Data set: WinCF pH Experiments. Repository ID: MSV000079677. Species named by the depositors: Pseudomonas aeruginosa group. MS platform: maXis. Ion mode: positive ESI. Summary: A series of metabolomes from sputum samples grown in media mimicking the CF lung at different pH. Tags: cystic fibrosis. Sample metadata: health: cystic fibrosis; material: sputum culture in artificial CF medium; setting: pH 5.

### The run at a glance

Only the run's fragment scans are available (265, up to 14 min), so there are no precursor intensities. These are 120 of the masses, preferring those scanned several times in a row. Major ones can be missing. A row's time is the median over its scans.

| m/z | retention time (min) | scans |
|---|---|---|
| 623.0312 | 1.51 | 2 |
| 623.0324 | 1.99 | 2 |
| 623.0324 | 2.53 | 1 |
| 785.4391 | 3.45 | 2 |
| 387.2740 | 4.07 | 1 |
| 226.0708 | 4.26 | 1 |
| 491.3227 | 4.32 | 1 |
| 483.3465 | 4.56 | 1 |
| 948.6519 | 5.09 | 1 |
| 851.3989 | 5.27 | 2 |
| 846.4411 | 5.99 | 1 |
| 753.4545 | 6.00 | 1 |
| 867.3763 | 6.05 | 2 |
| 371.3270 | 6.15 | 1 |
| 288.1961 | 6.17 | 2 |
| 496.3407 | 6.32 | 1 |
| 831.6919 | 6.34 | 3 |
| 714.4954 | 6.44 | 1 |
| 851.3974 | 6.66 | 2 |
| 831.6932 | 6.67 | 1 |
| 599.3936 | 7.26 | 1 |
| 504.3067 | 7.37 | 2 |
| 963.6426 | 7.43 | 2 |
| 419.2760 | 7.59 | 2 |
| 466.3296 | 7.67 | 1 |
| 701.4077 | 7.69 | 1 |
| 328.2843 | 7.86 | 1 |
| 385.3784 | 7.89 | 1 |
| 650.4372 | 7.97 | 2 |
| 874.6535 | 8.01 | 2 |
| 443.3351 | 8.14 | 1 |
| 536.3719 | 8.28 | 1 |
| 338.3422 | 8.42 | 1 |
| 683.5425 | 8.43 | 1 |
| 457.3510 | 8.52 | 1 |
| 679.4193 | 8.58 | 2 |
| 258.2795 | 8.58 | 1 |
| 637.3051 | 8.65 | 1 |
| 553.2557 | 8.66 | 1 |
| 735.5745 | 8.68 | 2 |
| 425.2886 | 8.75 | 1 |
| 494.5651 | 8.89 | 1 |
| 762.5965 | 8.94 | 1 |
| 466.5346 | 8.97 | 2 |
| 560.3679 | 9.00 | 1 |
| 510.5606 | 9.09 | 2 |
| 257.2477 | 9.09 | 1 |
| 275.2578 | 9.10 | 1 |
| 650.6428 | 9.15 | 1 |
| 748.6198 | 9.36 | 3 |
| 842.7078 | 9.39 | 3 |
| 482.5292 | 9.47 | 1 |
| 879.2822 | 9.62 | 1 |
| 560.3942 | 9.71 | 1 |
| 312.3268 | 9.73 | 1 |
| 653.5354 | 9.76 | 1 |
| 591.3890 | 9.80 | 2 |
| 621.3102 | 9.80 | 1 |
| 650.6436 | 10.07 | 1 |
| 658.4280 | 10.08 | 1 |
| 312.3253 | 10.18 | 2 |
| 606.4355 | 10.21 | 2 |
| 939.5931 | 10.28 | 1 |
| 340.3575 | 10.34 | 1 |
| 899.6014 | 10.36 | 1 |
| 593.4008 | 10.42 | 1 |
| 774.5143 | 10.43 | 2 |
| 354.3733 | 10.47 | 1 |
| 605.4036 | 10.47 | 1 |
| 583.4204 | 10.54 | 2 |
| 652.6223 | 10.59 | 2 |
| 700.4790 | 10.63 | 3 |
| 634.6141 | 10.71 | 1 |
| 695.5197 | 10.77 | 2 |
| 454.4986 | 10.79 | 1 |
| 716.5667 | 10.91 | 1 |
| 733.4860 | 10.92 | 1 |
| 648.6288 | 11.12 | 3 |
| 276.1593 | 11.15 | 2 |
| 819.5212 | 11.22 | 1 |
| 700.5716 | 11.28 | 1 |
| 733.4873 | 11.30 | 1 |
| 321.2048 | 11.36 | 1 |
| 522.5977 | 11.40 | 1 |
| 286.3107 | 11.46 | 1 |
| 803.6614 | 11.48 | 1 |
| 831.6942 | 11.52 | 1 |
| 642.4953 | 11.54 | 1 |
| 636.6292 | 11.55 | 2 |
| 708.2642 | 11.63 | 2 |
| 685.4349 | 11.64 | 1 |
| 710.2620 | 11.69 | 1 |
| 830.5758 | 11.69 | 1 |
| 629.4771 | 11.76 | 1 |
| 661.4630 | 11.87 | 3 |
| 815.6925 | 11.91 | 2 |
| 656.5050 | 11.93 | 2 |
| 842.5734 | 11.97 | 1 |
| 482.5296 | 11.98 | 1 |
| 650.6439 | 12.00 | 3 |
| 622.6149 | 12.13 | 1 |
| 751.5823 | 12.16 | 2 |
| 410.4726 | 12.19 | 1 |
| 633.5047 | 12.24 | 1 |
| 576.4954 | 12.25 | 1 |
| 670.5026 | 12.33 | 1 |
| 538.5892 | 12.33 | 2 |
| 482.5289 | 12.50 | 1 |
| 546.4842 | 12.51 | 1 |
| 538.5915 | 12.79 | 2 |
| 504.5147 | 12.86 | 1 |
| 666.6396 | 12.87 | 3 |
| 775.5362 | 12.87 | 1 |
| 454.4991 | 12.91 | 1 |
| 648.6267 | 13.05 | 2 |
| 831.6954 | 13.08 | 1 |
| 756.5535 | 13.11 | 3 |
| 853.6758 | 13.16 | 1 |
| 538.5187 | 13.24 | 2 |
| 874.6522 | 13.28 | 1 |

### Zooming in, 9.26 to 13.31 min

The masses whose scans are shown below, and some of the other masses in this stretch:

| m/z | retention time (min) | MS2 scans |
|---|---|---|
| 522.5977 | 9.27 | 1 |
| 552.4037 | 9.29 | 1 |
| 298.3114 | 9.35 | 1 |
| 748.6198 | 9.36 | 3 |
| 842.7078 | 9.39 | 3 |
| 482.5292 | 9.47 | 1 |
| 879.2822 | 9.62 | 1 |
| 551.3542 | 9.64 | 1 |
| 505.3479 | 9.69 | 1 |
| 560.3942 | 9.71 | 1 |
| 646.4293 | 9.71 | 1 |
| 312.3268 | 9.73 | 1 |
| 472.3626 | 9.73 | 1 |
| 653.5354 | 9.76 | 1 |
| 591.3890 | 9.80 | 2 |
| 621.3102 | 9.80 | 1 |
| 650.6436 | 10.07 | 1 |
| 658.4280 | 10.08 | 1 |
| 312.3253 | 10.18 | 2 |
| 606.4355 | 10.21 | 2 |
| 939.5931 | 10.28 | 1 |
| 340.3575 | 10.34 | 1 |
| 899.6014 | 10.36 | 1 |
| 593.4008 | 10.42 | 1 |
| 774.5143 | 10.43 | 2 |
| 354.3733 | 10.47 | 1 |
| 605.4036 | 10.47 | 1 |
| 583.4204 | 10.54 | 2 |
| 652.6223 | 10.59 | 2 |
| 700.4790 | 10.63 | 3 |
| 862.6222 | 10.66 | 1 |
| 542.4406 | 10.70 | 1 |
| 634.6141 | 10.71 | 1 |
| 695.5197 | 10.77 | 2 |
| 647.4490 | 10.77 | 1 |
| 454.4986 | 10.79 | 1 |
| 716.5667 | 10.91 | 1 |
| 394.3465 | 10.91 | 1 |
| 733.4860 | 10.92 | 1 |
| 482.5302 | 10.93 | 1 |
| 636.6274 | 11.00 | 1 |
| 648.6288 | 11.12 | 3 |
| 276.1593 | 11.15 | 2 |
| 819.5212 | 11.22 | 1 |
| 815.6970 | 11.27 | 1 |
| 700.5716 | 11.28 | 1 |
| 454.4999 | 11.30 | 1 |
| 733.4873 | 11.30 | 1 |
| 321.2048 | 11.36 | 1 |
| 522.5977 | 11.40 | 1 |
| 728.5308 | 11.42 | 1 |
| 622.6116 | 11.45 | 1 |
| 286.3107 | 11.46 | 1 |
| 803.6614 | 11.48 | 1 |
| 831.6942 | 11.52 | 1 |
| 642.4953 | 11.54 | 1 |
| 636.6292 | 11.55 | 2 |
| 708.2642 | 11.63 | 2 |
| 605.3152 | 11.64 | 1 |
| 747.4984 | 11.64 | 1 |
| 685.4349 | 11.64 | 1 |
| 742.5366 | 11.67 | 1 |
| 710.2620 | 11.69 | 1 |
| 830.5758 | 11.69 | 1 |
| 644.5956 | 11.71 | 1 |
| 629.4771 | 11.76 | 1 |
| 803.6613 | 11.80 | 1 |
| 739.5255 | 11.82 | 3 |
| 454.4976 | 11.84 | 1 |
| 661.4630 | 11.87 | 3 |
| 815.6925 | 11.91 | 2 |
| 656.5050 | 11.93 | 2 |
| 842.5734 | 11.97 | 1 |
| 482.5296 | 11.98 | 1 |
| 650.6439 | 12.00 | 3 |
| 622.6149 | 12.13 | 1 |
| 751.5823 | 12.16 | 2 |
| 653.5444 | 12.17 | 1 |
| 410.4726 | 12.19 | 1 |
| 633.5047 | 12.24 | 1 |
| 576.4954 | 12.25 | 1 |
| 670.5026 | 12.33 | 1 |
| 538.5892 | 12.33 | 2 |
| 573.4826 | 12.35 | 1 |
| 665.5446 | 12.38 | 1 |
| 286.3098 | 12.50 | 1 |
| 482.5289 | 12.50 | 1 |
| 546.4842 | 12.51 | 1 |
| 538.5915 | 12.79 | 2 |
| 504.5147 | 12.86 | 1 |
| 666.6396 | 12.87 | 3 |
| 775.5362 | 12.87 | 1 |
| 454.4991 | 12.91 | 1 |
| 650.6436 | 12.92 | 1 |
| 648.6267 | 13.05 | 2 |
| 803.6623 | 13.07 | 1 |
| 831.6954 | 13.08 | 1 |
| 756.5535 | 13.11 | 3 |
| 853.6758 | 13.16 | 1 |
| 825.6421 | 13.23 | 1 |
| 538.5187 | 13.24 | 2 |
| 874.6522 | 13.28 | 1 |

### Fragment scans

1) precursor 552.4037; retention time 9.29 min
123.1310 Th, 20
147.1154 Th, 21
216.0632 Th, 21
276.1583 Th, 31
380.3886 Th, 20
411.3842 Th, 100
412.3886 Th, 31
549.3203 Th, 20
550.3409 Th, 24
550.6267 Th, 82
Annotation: lysophosphatidylethanolamine; LPE 23:0; C28H58NO7P; [M+H]+. The spectrum gives chain length, not branching or attachment site.
Peaks:
- 411.3842 = C26H51O3+
- 380.3886 = C25H50NO+
- 276.1583 = C16H22NO3+
- 216.0632 = C5H15NO6P+

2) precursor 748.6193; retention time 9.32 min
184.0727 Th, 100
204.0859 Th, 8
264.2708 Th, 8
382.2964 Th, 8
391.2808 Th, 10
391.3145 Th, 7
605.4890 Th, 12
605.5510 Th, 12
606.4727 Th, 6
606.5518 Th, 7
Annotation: [M+H]+ of PC O-34:0, C42H86NO7P (rule-based lipid annotation).
Peaks:
- 605.5510 = C39H73O4+
- 605.4890 = C34H70O6P+
- 382.2964 = C22H40NO4+
- 184.0727 = C5H15NO4P+

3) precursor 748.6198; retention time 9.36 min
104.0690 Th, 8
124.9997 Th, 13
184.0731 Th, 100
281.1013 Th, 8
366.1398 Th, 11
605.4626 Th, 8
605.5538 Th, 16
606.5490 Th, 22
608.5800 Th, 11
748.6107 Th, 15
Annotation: Level 3: PC O-34:0 | C42H86NO7P | [M+H]+.
Peaks:
- 184.0731 = C5H15NO4P+
- 124.9997 = C2H6O4P+

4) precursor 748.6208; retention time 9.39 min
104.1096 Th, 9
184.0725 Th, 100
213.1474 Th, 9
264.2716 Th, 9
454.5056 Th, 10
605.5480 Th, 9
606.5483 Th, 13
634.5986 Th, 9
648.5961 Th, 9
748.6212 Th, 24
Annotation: Level 3: PC O-34:0 | C42H86NO7P | [M+H]+.
Peaks:
- 748.6212 = precursor
- 648.5961 = C41H78NO4+
- 605.5480 = C39H73O4+
- 213.1474 = C12H21O3+
- 184.0725 = C5H15NO4P+

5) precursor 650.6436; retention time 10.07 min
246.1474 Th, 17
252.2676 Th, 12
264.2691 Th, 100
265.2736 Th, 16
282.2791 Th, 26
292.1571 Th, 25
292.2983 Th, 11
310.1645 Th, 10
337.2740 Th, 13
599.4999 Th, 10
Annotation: Cer 18:1;O2/24:0, C42H83NO3, [M+H]+; ceramide by its class-specific fragments.
Peaks:
- 337.2740 = C21H37O3+
- 292.2983 = C20H38N+
- 282.2791 = C18H36NO+
- 264.2691 = C18H34N+
- 252.2676 = C17H34N+

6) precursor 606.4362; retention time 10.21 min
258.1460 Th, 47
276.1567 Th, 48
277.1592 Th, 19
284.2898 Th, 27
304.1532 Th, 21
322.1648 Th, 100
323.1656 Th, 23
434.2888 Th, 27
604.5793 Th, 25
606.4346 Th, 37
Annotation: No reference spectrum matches. No confident formula.

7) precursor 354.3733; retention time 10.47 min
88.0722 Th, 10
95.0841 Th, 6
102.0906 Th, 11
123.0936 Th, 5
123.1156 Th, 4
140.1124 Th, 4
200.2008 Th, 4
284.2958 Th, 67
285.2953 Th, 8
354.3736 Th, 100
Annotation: Ion C23H48NO+, likely [M+H]+ of C23H47NO; structure open.
Peaks:
- 354.3736 = precursor
- 284.2958 = C18H38NO+ (loss of C5H10)
- 200.2008 = C12H26NO+
- 123.1156 = C9H15+
- 102.0906 = C5H12NO+

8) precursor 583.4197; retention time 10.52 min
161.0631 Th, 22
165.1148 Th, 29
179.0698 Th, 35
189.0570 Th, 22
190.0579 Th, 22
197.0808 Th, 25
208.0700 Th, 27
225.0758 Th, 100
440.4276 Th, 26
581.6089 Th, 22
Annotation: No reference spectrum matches. No confident formula.

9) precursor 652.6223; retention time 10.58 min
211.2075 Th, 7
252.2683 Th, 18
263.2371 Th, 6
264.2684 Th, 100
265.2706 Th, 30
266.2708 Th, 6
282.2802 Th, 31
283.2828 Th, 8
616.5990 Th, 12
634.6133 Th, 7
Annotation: Ion C41H82NO4+, likely [M+H]+ of C41H81NO4; structure open.
Peaks:
- 634.6133 = C41H80NO3+ (loss of H2O)
- 616.5990 = C41H78NO2+ (loss of 2 H2O)
- 282.2802 = C18H36NO+
- 264.2684 = C18H34N+
- 263.2371 = C18H31O+
- 252.2683 = C17H34N+

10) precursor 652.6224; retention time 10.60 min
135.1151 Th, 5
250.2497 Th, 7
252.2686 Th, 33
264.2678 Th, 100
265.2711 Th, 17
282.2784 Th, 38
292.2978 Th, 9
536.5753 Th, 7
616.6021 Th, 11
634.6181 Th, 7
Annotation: Ion C41H82NO4+, likely [M+H]+ of C41H81NO4; structure open.
Peaks:
- 616.6021 = C41H78NO2+ (loss of 2 H2O)
- 536.5753 = C36H74NO+
- 292.2978 = C20H38N+
- 282.2784 = C18H36NO+
- 264.2678 = C18H34N+
- 252.2686 = C17H34N+

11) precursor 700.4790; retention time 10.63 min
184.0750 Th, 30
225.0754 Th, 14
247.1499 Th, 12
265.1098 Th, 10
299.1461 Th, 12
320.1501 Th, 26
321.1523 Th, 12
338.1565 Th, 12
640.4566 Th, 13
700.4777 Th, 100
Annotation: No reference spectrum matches. No confident formula. Mass differences fit C2H4O2 to 640.4566.

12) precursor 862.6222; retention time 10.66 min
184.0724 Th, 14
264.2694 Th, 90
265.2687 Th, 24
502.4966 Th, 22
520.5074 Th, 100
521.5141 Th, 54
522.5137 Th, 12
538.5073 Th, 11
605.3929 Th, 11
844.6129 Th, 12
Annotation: Level 3: C46H87NO13 | [M+H]+ | Hex2Cer 18:1;O2/16:0 or isomer. Double-bond positions are not determined.
Peaks:
- 844.6129 = C46H86NO12+ (loss of H2O)
- 520.5074 = C34H66NO2+
- 502.4966 = C34H64NO+
- 264.2694 = C18H34N+

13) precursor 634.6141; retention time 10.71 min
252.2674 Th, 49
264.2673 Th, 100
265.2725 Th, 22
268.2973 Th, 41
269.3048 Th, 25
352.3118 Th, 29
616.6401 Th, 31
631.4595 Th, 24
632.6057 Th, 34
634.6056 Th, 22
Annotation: Tentatively the lipid Cer 41:1;O3 (C41H81NO4, [M+H-H2O]+). Some main peaks are unassigned, so the spectrum may be mixed.

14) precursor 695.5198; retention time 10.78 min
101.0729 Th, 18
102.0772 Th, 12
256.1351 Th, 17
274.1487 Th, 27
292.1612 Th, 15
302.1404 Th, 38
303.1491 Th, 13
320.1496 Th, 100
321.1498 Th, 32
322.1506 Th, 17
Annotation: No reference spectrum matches. No confident formula.

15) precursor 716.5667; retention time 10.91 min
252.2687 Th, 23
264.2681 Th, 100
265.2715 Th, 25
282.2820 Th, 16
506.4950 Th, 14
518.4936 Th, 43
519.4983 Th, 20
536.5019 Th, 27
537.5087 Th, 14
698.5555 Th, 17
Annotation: Ion C40H78NO9+, likely [M+H]+ of C40H77NO9; structure open.
Peaks:
- 698.5555 = C40H76NO8+ (loss of H2O)
- 536.5019 = C34H66NO3+
- 518.4936 = C34H64NO2+
- 506.4950 = C33H64NO2+
- 264.2681 = C18H34N+
- 252.2687 = C17H34N+

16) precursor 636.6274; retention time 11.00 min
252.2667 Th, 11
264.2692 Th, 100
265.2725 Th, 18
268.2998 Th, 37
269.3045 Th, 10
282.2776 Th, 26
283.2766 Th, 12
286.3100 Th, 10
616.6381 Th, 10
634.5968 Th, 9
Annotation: Level 3: Cer 18:1;O2/23:0 | C41H81NO3 | [M+H]+.
Peaks:
- 286.3100 = C18H40NO+
- 282.2776 = C18H36NO+
- 268.2998 = C18H38N+
- 264.2692 = C18H34N+
- 252.2667 = C17H34N+

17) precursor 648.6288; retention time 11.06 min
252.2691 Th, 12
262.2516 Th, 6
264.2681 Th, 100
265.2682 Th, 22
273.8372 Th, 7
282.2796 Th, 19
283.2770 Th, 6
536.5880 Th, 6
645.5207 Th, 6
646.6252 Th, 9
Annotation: The fragments point to ceramide: Cer 18:1;O2/24:1, C42H81NO3, [M+H]+.
Peaks:
- 282.2796 = C18H36NO+
- 264.2681 = C18H34N+
- 262.2516 = C18H32N+
- 252.2691 = C17H34N+

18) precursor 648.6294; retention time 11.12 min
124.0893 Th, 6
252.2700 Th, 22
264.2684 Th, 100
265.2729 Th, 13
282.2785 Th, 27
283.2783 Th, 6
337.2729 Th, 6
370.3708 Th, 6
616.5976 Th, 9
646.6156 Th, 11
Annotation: ceramide; Cer 18:1;O2/24:1; C42H81NO3; [M+H]+. Double-bond positions are not determined.
Peaks:
- 337.2729 = C21H37O3+
- 282.2785 = C18H36NO+
- 264.2684 = C18H34N+

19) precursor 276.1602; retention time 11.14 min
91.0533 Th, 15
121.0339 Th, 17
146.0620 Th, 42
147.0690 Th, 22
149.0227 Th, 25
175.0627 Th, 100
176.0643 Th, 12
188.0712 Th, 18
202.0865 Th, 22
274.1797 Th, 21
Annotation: Ion C16H22NO3+, likely [M+H]+ of C16H21NO3; structure open.
Structure candidates for C16H21NO3 [M+H]+, most likely first:
- 3-hydroxy-2-(7-hydroxyheptyl)-1H-quinolin-4-one, OCCCCCCCc1nc2ccccc2c(O)c1O (in silico) (8%)
- CCCC(O)CCCc1nc2ccccc2c(O)c1O (in silico) (3%)
- something else (89%)
Peaks:
- 202.0865 = C12H12NO2+ (loss of C4H10O)
- 188.0712 = C11H10NO2+ (loss of C5H12O)
- 175.0627 = C10H9NO2+•
- 149.0227 = C8H5O3+
- 91.0533 = C7H7+

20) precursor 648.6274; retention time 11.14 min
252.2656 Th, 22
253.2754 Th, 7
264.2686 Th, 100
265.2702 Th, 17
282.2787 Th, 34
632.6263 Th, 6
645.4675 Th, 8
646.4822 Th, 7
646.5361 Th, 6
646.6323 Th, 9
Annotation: ceramide; Cer 18:1;O2/24:1; C42H81NO3; [M+H]+.
Peaks:
- 282.2787 = C18H36NO+
- 264.2686 = C18H34N+

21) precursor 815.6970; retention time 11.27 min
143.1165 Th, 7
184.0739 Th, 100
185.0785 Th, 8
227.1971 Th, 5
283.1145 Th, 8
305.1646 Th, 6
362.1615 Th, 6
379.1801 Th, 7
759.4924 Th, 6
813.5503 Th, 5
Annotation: Lipid: SM 42:1;O2 (C47H95N2O6P, [M+H]+).
Peaks:
- 184.0739 = C5H15NO4P+

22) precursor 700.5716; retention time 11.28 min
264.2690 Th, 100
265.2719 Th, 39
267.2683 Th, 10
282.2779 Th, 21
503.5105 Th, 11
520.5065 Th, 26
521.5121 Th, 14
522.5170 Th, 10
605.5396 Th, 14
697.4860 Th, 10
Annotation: Level 3: HexCer 18:1;O2/16:0 | C40H77NO8 | [M+H]+.
Peaks:
- 605.5396 = C38H71NO4+•
- 520.5065 = C34H66NO2+
- 282.2779 = C18H36NO+
- 267.2683 = C18H35O+
- 264.2690 = C18H34N+

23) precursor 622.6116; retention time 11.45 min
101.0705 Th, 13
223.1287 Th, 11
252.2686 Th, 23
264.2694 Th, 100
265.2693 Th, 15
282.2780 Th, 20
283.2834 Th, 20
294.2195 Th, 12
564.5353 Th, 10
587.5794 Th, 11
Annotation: The fragments point to ceramide: Cer 18:1;O2/22:0, C40H79NO3, [M+H]+.
Peaks:
- 587.5794 = C40H75O2+ (loss of H2O + NH3)
- 564.5353 = C36H70NO3+ (loss of C4H10)
- 282.2780 = C18H36NO+
- 264.2694 = C18H34N+
- 252.2686 = C17H34N+

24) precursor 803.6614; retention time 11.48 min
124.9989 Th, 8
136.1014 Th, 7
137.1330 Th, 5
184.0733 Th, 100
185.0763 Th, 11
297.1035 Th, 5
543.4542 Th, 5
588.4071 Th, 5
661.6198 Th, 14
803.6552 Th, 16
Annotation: Best ion formula, uncertain: C45H92N2O7P+.
Peaks:
- 803.6552 = precursor
- 661.6198 = C42H81N2O3+
- 543.4542 = C32H64O4P+
- 184.0733 = C5H15NO4P+
- 137.1330 = C10H17+

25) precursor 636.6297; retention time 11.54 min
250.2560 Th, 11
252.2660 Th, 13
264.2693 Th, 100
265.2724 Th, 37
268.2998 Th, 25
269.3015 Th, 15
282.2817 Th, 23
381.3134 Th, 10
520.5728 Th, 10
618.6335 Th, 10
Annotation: Ion C41H82NO3+, likely [M+H]+ of C41H81NO3; structure open. Class: Sphingolipids.
Peaks:
- 268.2998 = C18H38N+
- 264.2693 = C18H34N+

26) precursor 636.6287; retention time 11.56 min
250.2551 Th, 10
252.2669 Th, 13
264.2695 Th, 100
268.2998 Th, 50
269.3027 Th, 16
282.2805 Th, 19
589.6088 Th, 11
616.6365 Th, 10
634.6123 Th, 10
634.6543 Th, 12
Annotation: [M+H]+ of Cer 18:1;O2/23:0, C41H81NO3 (rule-based lipid annotation).
Peaks:
- 282.2805 = C18H36NO+
- 268.2998 = C18H38N+
- 264.2695 = C18H34N+
- 252.2669 = C17H34N+

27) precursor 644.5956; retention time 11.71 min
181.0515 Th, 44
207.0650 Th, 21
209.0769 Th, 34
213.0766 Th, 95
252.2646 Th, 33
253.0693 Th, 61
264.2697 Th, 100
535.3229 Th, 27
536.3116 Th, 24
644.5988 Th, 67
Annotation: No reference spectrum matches. No confident formula.

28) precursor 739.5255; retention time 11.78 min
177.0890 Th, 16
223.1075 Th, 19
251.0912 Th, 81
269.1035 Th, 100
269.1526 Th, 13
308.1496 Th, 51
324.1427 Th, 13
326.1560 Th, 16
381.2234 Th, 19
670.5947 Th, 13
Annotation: Best ion formula, uncertain: C42H76O8P+. Another ion of the same compound would help confirm this.

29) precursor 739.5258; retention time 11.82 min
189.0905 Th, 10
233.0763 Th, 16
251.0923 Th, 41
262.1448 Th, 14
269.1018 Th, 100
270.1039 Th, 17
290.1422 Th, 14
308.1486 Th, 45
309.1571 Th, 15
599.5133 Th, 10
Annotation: Best ion formula, uncertain: C42H76O8P+. Another ion of the same compound would help confirm this.

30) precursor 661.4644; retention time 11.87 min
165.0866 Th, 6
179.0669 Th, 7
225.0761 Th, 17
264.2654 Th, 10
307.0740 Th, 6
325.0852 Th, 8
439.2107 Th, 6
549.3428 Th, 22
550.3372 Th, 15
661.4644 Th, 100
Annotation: Best ion formula, uncertain: C37H66NaO8+. Another ion of the same compound would help confirm this.

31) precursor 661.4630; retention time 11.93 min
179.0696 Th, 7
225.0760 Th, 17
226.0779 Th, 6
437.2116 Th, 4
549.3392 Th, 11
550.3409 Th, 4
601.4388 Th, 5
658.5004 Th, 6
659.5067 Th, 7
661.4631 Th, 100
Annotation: Ion C37H66NaO8+, likely [M+Na]+ of C37H66O8; structure open. Another ion of the same compound would help confirm this.
Peaks:
- 661.4631 = precursor
- 549.3392 = C29H50NaO8+
- 437.2116 = C21H34NaO8+
- 225.0760 = C11H13O5+
- 179.0696 = C10H11O3+

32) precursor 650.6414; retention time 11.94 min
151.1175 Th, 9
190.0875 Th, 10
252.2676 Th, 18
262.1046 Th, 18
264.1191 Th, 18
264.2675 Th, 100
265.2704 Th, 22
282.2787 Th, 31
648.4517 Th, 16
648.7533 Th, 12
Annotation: ceramide; Cer 18:1;O2/24:0; C42H83NO3; [M+H]+.
Peaks:
- 282.2787 = C18H36NO+
- 264.2675 = C18H34N+
- 252.2676 = C17H34N+

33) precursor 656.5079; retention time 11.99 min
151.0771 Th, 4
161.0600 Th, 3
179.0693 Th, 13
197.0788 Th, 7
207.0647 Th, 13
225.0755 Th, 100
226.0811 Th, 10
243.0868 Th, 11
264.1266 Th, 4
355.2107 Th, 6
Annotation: Appears at about the same time as scan 31, and together they fit one molecule, C37H66O8, as [M+Na]+ there and [M+NH4]+ here. So this ion is probably C37H70NO8+.
Peaks:
- 355.2107 = C19H31O6+
- 243.0868 = C11H15O6+
- 225.0755 = C11H13O5+
- 207.0647 = C11H11O4+
- 179.0693 = C10H11O3+

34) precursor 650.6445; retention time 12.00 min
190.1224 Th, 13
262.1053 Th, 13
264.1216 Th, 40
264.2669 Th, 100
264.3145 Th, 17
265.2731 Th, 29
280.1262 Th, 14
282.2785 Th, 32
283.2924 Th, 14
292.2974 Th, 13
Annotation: Lipid: Cer 18:1;O2/24:0 (C42H83NO3, [M+H]+).
Peaks:
- 282.2785 = C18H36NO+
- 264.2669 = C18H34N+

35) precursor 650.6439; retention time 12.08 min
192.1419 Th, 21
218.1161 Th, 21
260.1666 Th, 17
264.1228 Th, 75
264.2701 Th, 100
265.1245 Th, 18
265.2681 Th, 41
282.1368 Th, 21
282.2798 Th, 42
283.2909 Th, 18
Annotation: Level 3: Cer 18:1;O2/24:0 | C42H83NO3 | [M+H]+.
Peaks:
- 282.2798 = C18H36NO+

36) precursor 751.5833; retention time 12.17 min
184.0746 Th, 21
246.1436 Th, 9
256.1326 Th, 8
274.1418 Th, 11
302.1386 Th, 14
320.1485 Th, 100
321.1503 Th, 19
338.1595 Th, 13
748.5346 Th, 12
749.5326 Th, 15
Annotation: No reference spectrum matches. Tentative formulas, best first: C43H79N2O8+, score 0.17.

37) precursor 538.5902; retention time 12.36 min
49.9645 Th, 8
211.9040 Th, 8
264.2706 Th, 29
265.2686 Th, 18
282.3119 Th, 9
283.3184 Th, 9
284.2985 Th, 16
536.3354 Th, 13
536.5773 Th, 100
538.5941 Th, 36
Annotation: Best ion formula, uncertain: C36H76NO+. A better scan would help confirm this.

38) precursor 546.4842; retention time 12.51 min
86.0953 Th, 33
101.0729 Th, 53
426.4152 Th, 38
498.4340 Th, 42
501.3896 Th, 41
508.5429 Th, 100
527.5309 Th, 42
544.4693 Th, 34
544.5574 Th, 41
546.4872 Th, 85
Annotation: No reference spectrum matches. No confident formula. Fragments with one fitting formula: 86.0953 C5H12N+. Often a marker: 86.0953 (leucine or isoleucine immonium); isomers are possible.

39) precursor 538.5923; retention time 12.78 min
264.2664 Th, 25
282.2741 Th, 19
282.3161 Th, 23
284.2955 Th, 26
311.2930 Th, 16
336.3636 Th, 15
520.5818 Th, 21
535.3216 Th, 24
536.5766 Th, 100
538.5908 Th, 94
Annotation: Best ion formula, uncertain: C36H76NO+.

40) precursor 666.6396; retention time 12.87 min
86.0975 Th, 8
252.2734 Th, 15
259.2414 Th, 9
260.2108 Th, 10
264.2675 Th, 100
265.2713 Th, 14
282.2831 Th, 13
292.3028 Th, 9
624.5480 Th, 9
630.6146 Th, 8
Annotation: Likely the lipid Cer 42:1;O3 (C42H83NO4, [M+H]+).
Peaks:
- 630.6146 = C42H80NO2+ (loss of 2 H2O)
- 264.2675 = C18H34N+
- 259.2414 = C19H31+

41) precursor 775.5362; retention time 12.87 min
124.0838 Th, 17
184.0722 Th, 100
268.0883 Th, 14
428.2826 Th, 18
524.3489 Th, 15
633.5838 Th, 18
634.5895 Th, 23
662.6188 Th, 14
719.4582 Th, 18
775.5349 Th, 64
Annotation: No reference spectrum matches. No confident formula.

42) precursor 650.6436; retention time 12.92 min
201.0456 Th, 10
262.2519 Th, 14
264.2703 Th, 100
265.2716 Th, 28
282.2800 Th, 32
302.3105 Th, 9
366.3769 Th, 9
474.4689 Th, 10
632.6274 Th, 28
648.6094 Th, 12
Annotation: Fragments are those of a ceramide. Mass fits Cer 18:1;O2/24:0, C42H83NO3, as [M+H]+.
Peaks:
- 282.2800 = C18H36NO+
- 262.2519 = C18H32N+

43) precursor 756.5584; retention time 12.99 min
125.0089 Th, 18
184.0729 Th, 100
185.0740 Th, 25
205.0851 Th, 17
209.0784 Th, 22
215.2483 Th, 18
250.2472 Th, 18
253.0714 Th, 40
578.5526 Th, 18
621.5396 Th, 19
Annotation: Best ion formula, uncertain: C42H79NO8P+. A better scan would help confirm this.

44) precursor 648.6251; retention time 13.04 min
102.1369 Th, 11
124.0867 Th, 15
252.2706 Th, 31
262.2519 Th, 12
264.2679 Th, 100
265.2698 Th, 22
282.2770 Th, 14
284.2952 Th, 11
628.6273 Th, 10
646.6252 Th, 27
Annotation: Fragments are those of a ceramide. Mass fits Cer 18:1;O2/24:1, C42H81NO3, as [M+H]+.
Peaks:
- 284.2952 = C18H38NO+
- 282.2770 = C18H36NO+
- 264.2679 = C18H34N+
- 262.2519 = C18H32N+

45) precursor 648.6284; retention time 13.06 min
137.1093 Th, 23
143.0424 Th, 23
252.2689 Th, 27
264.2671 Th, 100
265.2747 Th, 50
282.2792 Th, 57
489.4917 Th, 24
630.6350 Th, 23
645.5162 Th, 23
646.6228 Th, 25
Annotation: [M+H]+ of Cer 18:1;O2/24:1, C42H81NO3 (rule-based lipid annotation).
Peaks:
- 282.2792 = C18H36NO+
- 264.2671 = C18H34N+
- 252.2689 = C17H34N+

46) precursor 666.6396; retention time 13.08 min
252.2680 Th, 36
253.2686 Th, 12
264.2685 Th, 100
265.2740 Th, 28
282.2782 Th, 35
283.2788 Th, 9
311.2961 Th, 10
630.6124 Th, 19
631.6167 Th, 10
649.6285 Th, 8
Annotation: Ion C42H84NO4+, likely [M+H]+ of C42H83NO4; structure open. Class: Sphingolipids.
Peaks:
- 311.2961 = C20H39O2+
- 282.2782 = C18H36NO+
- 264.2685 = C18H34N+
- 252.2680 = C17H34N+

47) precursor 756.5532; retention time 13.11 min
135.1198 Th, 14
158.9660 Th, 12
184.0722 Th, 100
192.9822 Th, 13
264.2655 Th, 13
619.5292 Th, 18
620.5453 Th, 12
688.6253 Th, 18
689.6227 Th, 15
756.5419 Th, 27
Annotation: Level 3: PC 34:3 | C42H78NO8P | [M+H]+.
Peaks:
- 619.5292 = C39H71O5+
- 184.0722 = C5H15NO4P+

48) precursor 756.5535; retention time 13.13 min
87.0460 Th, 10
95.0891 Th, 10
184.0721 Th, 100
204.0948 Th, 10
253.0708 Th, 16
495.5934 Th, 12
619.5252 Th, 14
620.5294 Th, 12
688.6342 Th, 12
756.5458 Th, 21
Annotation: phosphatidylcholine; PC 34:3; C42H78NO8P; [M+H]+.
Peaks:
- 756.5458 = precursor
- 620.5294 = C39H73O3P+•
- 619.5252 = C39H71O5+
- 184.0721 = C5H15NO4P+

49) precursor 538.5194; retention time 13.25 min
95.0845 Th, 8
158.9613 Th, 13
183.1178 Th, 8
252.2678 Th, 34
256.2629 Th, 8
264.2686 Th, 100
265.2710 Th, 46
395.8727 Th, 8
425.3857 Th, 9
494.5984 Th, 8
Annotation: Likely the lipid Cer 34:1;O2 (C34H67NO3, [M+H]+).
Peaks:
- 264.2686 = C18H34N+
- 256.2629 = C16H34NO+
- 252.2678 = C17H34N+
- 95.0845 = C7H11+

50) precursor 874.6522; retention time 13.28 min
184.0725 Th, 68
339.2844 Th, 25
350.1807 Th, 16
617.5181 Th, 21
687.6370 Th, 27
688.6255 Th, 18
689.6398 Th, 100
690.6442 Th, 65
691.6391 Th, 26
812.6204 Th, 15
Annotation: PS 42:1, C48H92NO10P, [M+H]+; phosphatidylserine by its class-specific fragments.
Peaks:
- 688.6255 = C44H82NO4+

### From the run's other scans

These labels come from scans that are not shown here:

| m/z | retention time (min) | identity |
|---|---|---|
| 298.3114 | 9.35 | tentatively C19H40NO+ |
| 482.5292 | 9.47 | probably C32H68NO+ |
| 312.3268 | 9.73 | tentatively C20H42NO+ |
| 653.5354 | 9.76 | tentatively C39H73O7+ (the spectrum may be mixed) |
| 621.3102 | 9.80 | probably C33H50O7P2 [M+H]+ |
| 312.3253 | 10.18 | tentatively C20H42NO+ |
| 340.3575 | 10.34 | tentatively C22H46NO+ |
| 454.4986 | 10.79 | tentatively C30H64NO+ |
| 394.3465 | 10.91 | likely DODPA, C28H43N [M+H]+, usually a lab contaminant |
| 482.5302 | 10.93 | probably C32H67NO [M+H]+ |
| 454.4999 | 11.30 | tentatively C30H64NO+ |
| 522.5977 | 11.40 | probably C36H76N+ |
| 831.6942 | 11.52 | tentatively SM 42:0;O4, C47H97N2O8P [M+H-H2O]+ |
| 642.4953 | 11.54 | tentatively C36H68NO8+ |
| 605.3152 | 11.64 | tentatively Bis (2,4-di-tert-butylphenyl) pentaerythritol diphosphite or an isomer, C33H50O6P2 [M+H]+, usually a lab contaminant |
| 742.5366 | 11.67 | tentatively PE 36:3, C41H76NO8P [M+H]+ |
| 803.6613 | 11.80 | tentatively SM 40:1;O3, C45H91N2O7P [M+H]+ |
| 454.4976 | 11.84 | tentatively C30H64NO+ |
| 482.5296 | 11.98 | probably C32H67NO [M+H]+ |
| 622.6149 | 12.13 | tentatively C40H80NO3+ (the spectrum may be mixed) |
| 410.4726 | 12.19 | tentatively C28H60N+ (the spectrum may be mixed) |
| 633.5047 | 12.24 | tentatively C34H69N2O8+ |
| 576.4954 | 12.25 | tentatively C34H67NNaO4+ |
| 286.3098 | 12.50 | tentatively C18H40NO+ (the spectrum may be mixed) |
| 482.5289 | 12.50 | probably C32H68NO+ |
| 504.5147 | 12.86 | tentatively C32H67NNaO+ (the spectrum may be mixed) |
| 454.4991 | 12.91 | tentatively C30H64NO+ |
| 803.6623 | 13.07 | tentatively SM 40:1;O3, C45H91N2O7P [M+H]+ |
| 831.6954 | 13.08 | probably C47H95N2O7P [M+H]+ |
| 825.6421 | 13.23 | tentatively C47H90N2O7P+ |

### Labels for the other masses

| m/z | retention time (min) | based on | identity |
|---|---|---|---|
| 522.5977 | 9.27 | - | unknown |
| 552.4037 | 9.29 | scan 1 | LPE 23:0, C28H58NO7P [M+H]+ |
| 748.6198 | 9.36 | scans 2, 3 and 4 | PC O-34:0, C42H86NO7P [M+H]+ |
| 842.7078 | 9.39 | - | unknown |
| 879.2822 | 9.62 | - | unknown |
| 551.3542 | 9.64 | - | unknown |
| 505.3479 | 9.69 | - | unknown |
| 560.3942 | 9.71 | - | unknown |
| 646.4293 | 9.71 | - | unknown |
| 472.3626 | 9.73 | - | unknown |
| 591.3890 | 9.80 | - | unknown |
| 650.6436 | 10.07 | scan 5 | Cer 18:1;O2/24:0, C42H83NO3 [M+H]+ |
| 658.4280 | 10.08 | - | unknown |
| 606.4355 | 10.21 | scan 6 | unknown |
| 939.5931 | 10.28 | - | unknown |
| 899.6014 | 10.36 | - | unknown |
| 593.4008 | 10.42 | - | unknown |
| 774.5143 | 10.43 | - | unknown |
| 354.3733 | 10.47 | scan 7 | probably C23H47NO [M+H]+ |
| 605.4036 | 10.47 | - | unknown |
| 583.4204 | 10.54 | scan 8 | unknown |
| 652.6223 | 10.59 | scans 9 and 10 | probably C41H81NO4 [M+H]+ |
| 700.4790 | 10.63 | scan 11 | unknown |
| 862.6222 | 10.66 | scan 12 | tentatively Hex2Cer 18:1;O2/16:0 or an isomer, C46H87NO13 [M+H]+ |
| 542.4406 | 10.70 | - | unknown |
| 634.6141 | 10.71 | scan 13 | tentatively Cer 41:1;O3, C41H81NO4 [M+H-H2O]+ (the spectrum may be mixed) |
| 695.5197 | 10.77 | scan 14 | unknown |
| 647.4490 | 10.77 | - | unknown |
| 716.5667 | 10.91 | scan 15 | probably C40H77NO9 [M+H]+ |
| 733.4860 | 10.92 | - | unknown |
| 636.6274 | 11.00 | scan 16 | Cer 18:1;O2/23:0, C41H81NO3 [M+H]+ |
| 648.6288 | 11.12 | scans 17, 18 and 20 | Cer 18:1;O2/24:1, C42H81NO3 [M+H]+ |
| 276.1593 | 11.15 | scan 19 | probably C16H21NO3 [M+H]+ |
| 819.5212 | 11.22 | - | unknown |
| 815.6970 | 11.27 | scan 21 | SM 42:1;O2, C47H95N2O6P [M+H]+ |
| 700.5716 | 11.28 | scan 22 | HexCer 18:1;O2/16:0, C40H77NO8 [M+H]+ |
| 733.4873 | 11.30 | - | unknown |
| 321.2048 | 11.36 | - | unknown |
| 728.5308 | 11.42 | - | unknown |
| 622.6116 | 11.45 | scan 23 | Cer 18:1;O2/22:0, C40H79NO3 [M+H]+ |
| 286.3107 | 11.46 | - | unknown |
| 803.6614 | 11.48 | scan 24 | tentatively C45H92N2O7P+ |
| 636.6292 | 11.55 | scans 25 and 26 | Cer 18:1;O2/23:0, C41H81NO3 [M+H]+ |
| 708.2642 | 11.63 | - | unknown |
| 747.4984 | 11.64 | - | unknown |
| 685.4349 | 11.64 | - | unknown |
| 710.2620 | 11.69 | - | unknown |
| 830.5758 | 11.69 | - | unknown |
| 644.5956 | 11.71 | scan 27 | unknown |
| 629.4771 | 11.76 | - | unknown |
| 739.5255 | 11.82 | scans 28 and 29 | tentatively C42H76O8P+ |
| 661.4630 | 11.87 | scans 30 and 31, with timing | probably [M+Na]+ of the molecule that gives 656.5050 (C37H66O8) |
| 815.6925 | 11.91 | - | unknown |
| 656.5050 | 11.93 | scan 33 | probably C37H66O8 [M+NH4]+ |
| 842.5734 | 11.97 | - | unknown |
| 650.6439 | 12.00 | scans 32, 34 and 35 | Cer 18:1;O2/24:0, C42H83NO3 [M+H]+ |
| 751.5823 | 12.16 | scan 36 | unknown |
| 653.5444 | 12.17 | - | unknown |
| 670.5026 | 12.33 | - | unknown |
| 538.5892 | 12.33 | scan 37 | tentatively C36H76NO+ |
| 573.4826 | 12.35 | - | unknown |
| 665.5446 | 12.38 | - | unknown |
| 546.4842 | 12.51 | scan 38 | unknown |
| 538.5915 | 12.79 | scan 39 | tentatively C36H76NO+ |
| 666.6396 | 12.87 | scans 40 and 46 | likely Cer 42:1;O3, C42H83NO4 [M+H]+ |
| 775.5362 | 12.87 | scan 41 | unknown |
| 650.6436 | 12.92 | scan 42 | Cer 18:1;O2/24:0, C42H83NO3 [M+H]+ |
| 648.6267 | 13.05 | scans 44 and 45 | Cer 18:1;O2/24:1, C42H81NO3 [M+H]+ |
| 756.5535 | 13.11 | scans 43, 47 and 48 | PC 34:3, C42H78NO8P [M+H]+ |
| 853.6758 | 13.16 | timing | probably [M+Na]+ of the molecule that gives 831.6954 (C47H95N2O7P) |
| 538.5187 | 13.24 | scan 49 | likely Cer 34:1;O2, C34H67NO3 [M+H]+ |
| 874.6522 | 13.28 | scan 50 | PS 42:1, C48H92NO10P [M+H]+ |

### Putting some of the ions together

- At 11.93 min, 2 masses probably come from one molecule, C37H66O8: 656.5050 [M+NH4]+ and 661.4630 [M+Na]+.
- At 13.08 min, 2 masses probably come from one molecule, C47H95N2O7P: 831.6954 [M+H]+ and 853.6758 [M+Na]+.